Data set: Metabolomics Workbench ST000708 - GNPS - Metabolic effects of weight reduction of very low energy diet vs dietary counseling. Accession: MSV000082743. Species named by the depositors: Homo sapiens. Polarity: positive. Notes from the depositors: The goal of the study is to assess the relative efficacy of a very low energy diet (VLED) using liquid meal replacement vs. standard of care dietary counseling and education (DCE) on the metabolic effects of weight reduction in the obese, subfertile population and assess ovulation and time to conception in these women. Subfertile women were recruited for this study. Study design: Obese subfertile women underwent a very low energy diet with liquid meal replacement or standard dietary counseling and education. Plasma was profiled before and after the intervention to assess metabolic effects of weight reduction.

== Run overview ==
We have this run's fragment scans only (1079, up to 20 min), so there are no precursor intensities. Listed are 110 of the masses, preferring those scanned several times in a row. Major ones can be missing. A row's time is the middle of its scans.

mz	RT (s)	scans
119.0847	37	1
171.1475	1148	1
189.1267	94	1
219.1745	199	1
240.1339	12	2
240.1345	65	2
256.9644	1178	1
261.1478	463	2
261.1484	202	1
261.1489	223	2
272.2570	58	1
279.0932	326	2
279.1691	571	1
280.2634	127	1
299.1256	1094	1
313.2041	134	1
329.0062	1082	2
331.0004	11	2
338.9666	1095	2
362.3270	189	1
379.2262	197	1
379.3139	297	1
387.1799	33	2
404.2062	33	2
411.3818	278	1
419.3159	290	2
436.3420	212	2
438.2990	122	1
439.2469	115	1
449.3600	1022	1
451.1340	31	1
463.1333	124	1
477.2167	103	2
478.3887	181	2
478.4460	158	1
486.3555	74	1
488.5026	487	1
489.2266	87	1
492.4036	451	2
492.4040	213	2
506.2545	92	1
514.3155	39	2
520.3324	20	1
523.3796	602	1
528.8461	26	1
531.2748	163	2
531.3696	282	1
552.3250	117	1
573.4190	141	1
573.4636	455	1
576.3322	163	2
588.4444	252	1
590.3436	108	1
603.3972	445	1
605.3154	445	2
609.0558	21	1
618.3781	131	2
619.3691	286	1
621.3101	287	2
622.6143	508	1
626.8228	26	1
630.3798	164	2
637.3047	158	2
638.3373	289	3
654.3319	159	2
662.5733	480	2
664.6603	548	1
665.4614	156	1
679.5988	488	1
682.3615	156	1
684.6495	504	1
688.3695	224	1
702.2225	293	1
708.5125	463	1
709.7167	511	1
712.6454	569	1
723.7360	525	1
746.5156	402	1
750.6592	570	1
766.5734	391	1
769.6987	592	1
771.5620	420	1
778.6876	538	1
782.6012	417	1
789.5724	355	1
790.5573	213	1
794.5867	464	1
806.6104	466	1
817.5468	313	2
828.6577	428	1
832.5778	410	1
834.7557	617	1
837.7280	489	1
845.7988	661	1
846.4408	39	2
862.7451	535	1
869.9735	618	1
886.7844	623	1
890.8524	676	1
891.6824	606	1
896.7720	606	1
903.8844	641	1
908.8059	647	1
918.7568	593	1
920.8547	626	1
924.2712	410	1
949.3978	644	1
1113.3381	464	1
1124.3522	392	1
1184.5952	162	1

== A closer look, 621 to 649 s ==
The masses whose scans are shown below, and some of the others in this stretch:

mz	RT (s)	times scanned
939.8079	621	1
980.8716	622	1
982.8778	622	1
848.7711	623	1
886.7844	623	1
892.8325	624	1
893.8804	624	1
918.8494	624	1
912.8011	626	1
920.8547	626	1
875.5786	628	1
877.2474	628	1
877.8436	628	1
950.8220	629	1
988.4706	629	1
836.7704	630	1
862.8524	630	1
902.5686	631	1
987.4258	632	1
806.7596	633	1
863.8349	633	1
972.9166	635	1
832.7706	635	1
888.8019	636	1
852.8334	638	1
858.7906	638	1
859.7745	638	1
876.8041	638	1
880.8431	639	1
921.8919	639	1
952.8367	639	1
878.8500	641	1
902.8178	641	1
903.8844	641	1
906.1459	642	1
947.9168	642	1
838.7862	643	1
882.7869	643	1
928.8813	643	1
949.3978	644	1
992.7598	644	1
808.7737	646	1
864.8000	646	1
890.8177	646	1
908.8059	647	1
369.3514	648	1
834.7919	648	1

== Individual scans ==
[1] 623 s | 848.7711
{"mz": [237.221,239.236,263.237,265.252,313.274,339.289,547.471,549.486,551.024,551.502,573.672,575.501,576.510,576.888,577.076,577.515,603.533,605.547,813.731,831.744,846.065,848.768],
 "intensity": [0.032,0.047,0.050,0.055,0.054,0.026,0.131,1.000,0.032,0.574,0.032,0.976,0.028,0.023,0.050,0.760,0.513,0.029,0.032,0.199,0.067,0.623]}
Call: Lipid: TG 50:2 (C53H98O6, [M+NH4]+).
Peak assignments: 848.768 C53H102NO6+ (precursor) | 831.744 C53H99O6+ (NH3 lost) | 603.533 C39H71O4+ | 577.515 C37H69O4+ | 575.501 C37H67O4+ | 551.502 C35H67O4+ | 549.486 C35H65O4+ | 547.471 C35H63O4+ | 313.274 C19H37O3+ | 265.252 C18H33O+ | 263.237 C18H31O+ | 239.236 C16H31O+

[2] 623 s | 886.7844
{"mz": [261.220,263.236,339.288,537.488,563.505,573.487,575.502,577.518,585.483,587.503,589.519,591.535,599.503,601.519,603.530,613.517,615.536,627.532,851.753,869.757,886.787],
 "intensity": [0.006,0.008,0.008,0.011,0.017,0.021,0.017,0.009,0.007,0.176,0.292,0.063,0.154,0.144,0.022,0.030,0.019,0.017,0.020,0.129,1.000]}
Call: triacylglycerol; TG 53:4; C56H100O6; [M+NH4]+.
Peak assignments: 886.787 C56H104NO6+ (precursor) | 869.757 C56H101O6+ (NH3 lost) | 627.532 C41H71O4+ | 615.536 C40H71O4+ | 613.517 C40H69O4+ | 601.519 C39H69O4+ | 599.503 C39H67O4+ | 591.535 C38H71O4+ | 589.519 C38H69O4+ | 587.503 C38H67O4+ | 575.502 C37H67O4+ | 573.487 C37H65O4+ | 563.505 C36H67O4+

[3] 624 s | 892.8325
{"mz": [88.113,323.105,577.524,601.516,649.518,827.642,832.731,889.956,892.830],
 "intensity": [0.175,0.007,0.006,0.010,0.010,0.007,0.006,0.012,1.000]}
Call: Best ion formula, uncertain: C56H110NO6+. Likely class: Glycerolipids.

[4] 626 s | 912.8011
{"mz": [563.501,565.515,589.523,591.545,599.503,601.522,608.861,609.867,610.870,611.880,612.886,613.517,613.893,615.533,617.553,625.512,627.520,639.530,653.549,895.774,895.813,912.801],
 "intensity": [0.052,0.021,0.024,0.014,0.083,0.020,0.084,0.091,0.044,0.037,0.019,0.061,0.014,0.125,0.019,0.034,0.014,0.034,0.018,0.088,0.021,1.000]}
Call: [M+NH4]+ of TG 55:5, C58H102O6 (rule-based lipid annotation).
Peak assignments: 912.801 C58H106NO6+ (precursor) | 895.774 C58H103O6+ (NH3 lost) | 653.549 C43H73O4+ | 639.530 C42H71O4+ | 627.520 C40H69NO4+• | 617.553 C40H73O4+ | 615.533 C40H71O4+ | 613.517 C40H69O4+ | 599.503 C39H67O4+ | 565.515 C36H69O4+ | 563.501 C36H67O4+

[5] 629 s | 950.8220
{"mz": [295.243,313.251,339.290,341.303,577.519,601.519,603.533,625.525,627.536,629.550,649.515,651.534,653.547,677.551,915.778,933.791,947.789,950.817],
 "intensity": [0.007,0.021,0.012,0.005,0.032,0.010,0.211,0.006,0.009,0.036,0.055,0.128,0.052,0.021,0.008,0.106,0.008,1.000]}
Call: Level 3: TG 58:7 | C61H104O6 | [M+NH4]+. Only the total of carbons and double bonds is known.
Peak assignments: 950.817 C61H108NO6+ (precursor) | 933.791 C61H105O6+ (NH3 lost) | 677.551 C45H73O4+ | 653.547 C43H73O4+ | 651.534 C43H71O4+ | 649.515 C43H69O4+ | 629.550 C41H73O4+ | 627.536 C41H71O4+ | 603.533 C39H71O4+ | 601.519 C39H69O4+ | 577.519 C37H69O4+ | 339.290 C21H39O3+ | 313.251 C22H33O+

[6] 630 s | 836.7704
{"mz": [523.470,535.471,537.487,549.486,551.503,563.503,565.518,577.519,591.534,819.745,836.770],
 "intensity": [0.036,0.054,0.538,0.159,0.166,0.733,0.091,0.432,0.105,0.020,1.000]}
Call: Lipid: TG 49:1 (C52H98O6, [M+NH4]+).
Peak assignments: 836.770 C52H102NO6+ (precursor) | 591.534 C38H71O4+ | 577.519 C37H69O4+ | 565.518 C36H69O4+ | 563.503 C36H67O4+ | 551.503 C35H67O4+ | 549.486 C35H65O4+ | 537.487 C34H65O4+ | 535.471 C34H63O4+ | 523.470 C33H63O4+

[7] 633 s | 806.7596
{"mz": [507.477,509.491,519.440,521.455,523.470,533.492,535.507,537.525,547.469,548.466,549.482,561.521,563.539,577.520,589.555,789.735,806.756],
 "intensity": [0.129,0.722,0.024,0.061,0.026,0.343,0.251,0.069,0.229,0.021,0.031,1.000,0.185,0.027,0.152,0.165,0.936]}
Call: Likely formula C51H96O5 ([M+NH4]+, ion C51H100NO5+). Likely class: Glycerolipids.
Peak assignments: 806.756 C51H100NO5+ (precursor) | 789.735 C51H97O5+ (NH3 lost) | 589.555 C39H73O3+ | 563.539 C37H71O3+ | 561.521 C37H69O3+ | 537.525 C35H69O3+ | 535.507 C35H67O3+ | 533.492 C35H65O3+ | 521.455 C33H61O4+ | 509.491 C33H65O3+ | 507.477 C33H63O3+

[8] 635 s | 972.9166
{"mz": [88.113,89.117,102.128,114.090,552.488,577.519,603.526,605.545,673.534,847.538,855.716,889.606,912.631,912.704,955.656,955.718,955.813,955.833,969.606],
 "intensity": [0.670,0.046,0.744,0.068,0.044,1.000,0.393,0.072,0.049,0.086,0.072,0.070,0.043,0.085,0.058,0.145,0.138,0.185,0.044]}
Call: Low-mass fragments fit 102.128 C6H16N+, 88.113 C5H14N+.

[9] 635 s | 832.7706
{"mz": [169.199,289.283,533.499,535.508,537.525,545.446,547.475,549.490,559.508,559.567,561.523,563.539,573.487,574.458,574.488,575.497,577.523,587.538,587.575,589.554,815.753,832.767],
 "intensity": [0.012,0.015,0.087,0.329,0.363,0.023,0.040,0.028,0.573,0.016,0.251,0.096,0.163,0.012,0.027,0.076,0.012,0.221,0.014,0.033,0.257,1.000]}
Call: [M+NH4]+ of C53H98O5. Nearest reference: TG O-50:3; the fit is partial.
Peak assignments: 832.767 C53H102NO5+ (precursor) | 587.538 C39H71O3+ | 561.523 C37H69O3+ | 559.508 C37H67O3+ | 535.508 C35H67O3+

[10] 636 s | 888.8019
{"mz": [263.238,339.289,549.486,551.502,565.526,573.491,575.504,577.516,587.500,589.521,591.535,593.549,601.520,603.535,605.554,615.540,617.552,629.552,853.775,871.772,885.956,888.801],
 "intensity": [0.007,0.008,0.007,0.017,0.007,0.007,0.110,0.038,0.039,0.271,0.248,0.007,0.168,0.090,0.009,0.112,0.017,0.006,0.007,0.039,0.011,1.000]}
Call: The ion is C56H106NO6+. Likely class: Glycerolipids.
Peak assignments: 888.801 C56H106NO6+ (precursor) | 871.772 C56H103O6+ (NH3 lost) | 617.552 C40H73O4+ | 603.535 C39H71O4+ | 601.520 C39H69O4+ | 591.535 C38H71O4+ | 589.521 C38H69O4+ | 587.500 C38H67O4+ | 577.516 C37H69O4+ | 575.504 C37H67O4+ | 551.502 C35H67O4+

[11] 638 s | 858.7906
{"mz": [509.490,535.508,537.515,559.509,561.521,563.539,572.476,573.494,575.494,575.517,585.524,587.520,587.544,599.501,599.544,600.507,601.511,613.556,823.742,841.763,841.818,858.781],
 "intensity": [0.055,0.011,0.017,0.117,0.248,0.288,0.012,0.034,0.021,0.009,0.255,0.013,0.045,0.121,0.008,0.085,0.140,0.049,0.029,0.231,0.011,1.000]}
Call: Neutral losses: NH3 to 841.763. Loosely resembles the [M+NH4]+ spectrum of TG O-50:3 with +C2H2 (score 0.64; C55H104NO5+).

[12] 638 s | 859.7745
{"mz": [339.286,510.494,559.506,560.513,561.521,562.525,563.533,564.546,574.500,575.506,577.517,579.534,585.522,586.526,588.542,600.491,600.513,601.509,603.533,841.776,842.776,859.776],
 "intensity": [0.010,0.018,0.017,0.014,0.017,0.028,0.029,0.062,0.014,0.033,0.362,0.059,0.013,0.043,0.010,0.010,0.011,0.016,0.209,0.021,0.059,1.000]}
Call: Likely formula C55H102O6 ([M+H]+, ion C55H103O6+). Likely class: Glycerolipids. This scan alone may not settle the call.
Peak assignments: 859.776 C55H103O6+ (precursor) | 603.533 C39H71O4+ | 579.534 C37H71O4+ | 577.517 C37H69O4+ | 561.521 C37H69O3+ | 559.506 C37H67O3+

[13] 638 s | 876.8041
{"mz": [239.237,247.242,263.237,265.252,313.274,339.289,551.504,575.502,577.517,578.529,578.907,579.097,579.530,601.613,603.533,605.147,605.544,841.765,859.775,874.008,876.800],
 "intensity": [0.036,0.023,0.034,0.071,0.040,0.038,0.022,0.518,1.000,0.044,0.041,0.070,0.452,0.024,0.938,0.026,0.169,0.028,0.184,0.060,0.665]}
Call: Elutes with scan 12, and the two masses fit one molecule, C55H102O6, as [M+H]+ there and [M+NH4]+ here. triacylglycerol; TG 52:2; C55H102O6; [M+NH4]+. Only the total of carbons and double bonds is known.
Peak assignments: 876.800 C55H106NO6+ (precursor) | 859.775 C55H103O6+ (NH3 lost) | 603.533 C39H71O4+ | 577.517 C37H69O4+ | 575.502 C37H67O4+ | 265.252 C18H33O+

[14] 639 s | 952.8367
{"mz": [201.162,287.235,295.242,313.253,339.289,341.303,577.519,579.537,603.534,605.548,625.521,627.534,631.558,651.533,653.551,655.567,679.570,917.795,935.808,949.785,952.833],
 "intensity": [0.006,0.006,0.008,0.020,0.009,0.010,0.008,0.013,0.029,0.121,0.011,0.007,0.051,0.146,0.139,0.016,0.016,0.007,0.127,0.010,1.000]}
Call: Level 3: TG 58:6 | C61H106O6 | [M+NH4]+. Only the total of carbons and double bonds is known.
Peak assignments: 952.833 C61H110NO6+ (precursor) | 935.808 C61H107O6+ (NH3 lost) | 917.795 C61H105O5+ (H2O + NH3 lost) | 679.570 C41H77NO6+• | 655.567 C43H75O4+ | 653.551 C43H73O4+ | 651.533 C43H71O4+ | 627.534 C41H71O4+ | 625.521 C41H69O4+ | 605.548 C39H73O4+ | 603.534 C39H71O4+ | 577.519 C37H69O4+ | 341.303 C21H41O3+ | 339.289 C21H39O3+ | 313.253 C22H33O+ | 295.242 C22H31+ | 287.235 C20H31O+ | 201.162 C15H21+

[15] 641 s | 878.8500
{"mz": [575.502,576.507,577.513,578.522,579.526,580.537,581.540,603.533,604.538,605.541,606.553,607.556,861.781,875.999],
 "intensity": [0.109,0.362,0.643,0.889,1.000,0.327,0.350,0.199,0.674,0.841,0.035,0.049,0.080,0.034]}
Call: Best ion formula, uncertain: C56H112NO5+. This scan alone may not settle the call.

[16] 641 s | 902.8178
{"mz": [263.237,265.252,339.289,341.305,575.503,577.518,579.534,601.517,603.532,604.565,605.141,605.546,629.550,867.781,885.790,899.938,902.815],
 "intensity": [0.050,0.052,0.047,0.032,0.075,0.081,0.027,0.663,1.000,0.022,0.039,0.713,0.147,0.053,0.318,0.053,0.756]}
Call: [M+NH4]+ of TG 54:3, C57H104O6 (rule-based lipid annotation).
Peak assignments: 902.815 C57H108NO6+ (precursor) | 885.790 C57H105O6+ (NH3 lost) | 867.781 C57H103O5+ (H2O + NH3 lost) | 629.550 C41H73O4+ | 605.546 C39H73O4+ | 603.532 C39H71O4+ | 601.517 C39H69O4+ | 577.518 C37H69O4+ | 575.503 C37H67O4+ | 339.289 C21H39O3+ | 265.252 C18H33O+ | 263.237 C18H31O+

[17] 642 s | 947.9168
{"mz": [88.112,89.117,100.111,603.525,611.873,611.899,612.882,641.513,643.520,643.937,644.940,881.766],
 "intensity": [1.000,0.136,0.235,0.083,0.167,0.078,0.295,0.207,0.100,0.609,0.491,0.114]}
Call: Low-mass fragments fit 100.111 C6H14N+, 88.112 C5H14N+.

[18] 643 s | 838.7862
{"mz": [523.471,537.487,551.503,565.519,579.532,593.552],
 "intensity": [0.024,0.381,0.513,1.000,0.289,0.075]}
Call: [M+NH4]+ of TG 49:0, C52H100O6 (rule-based lipid annotation).
Peak assignments: 593.552 C38H73O4+ | 579.532 C37H71O4+ | 565.519 C36H69O4+ | 551.503 C35H67O4+ | 537.487 C34H65O4+

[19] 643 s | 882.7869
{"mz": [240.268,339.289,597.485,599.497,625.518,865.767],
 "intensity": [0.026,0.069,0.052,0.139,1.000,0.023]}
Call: Likely formula C57H100O5 ([M+NH4]+, ion C57H104NO5+). Likely class: Glycerolipids.
Peak assignments: 625.518 C41H69O4+ | 597.485 C39H65O4+ | 339.289 C21H39O3+

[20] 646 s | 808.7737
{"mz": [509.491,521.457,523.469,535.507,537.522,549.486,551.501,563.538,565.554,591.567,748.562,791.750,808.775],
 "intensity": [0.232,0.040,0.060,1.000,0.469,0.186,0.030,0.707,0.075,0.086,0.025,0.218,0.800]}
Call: Likely formula C51H98O5 ([M+NH4]+, ion C51H102NO5+). Likely class: Glycerolipids.
Peak assignments: 808.775 C51H102NO5+ (precursor) | 791.750 C51H99O5+ (NH3 lost) | 591.567 C39H75O3+ | 565.554 C37H73O3+ | 563.538 C37H71O3+ | 537.522 C35H69O3+ | 535.507 C35H67O3+ | 523.469 C33H63O4+ | 509.491 C33H65O3+

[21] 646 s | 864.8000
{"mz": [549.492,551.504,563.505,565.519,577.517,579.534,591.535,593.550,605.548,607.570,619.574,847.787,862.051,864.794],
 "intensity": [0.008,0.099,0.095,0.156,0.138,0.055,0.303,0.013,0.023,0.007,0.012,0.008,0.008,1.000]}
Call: triacylglycerol; TG 51:1; C54H102O6; [M+NH4]+. Sum composition; the individual chains are not resolved.
Peak assignments: 864.794 C54H106NO6+ (precursor) | 605.548 C39H73O4+ | 593.550 C38H73O4+ | 591.535 C38H71O4+ | 579.534 C37H71O4+ | 577.517 C37H69O4+ | 565.519 C36H69O4+ | 563.505 C36H67O4+ | 551.504 C35H67O4+

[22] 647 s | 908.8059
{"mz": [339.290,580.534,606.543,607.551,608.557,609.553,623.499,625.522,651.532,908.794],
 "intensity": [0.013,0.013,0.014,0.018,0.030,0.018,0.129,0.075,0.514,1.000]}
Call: Best ion formula, uncertain: C59H106NO5+. Another ion of the same compound would help confirm this.
Peak assignments: 651.532 C43H71O4+ | 623.499 C41H67O4+ | 608.557 C38H74NO4+

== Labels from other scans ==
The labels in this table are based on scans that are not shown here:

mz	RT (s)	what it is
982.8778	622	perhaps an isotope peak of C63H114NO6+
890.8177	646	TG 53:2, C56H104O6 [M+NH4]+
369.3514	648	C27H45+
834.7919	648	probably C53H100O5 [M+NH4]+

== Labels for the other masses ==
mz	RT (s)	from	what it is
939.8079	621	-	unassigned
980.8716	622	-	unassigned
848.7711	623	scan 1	TG 50:2, C53H98O6 [M+NH4]+
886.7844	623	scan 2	TG 53:4, C56H100O6 [M+NH4]+
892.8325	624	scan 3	tentatively C56H110NO6+
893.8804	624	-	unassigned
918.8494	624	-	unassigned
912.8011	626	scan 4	TG 55:5, C58H102O6 [M+NH4]+
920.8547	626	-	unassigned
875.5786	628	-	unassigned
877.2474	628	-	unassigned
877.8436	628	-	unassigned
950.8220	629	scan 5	TG 58:7, C61H104O6 [M+NH4]+
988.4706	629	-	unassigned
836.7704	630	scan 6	TG 49:1, C52H98O6 [M+NH4]+
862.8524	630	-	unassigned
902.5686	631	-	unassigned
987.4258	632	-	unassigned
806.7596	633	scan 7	probably C51H96O5 [M+NH4]+
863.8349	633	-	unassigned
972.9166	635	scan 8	unassigned
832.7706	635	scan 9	tentatively TG O-50:3 or an isomer, C53H98O5 [M+NH4]+
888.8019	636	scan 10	C56H106NO6+
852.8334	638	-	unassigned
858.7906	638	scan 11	unassigned
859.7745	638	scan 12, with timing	probably [M+H]+ of the molecule that gives 876.8041 (TG 52:2)
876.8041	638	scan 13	TG 52:2, C55H102O6 [M+NH4]+
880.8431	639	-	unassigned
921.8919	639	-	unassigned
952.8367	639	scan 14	TG 58:6, C61H106O6 [M+NH4]+
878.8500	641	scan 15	tentatively C56H112NO5+
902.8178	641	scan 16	TG 54:3, C57H104O6 [M+NH4]+
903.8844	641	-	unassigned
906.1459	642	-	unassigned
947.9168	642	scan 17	unassigned
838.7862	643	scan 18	TG 49:0, C52H100O6 [M+NH4]+
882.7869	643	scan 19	probably C57H100O5 [M+NH4]+
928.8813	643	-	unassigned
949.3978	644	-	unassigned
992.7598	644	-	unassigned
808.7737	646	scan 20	probably C51H98O5 [M+NH4]+
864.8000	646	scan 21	TG 51:1, C54H102O6 [M+NH4]+
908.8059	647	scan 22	tentatively C59H106NO5+

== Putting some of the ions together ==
- At 638 s, 2 masses probably come from one molecule, TG 52:2 (C55H102O6): 876.8041 [M+NH4]+ and 859.7745 [M+H]+.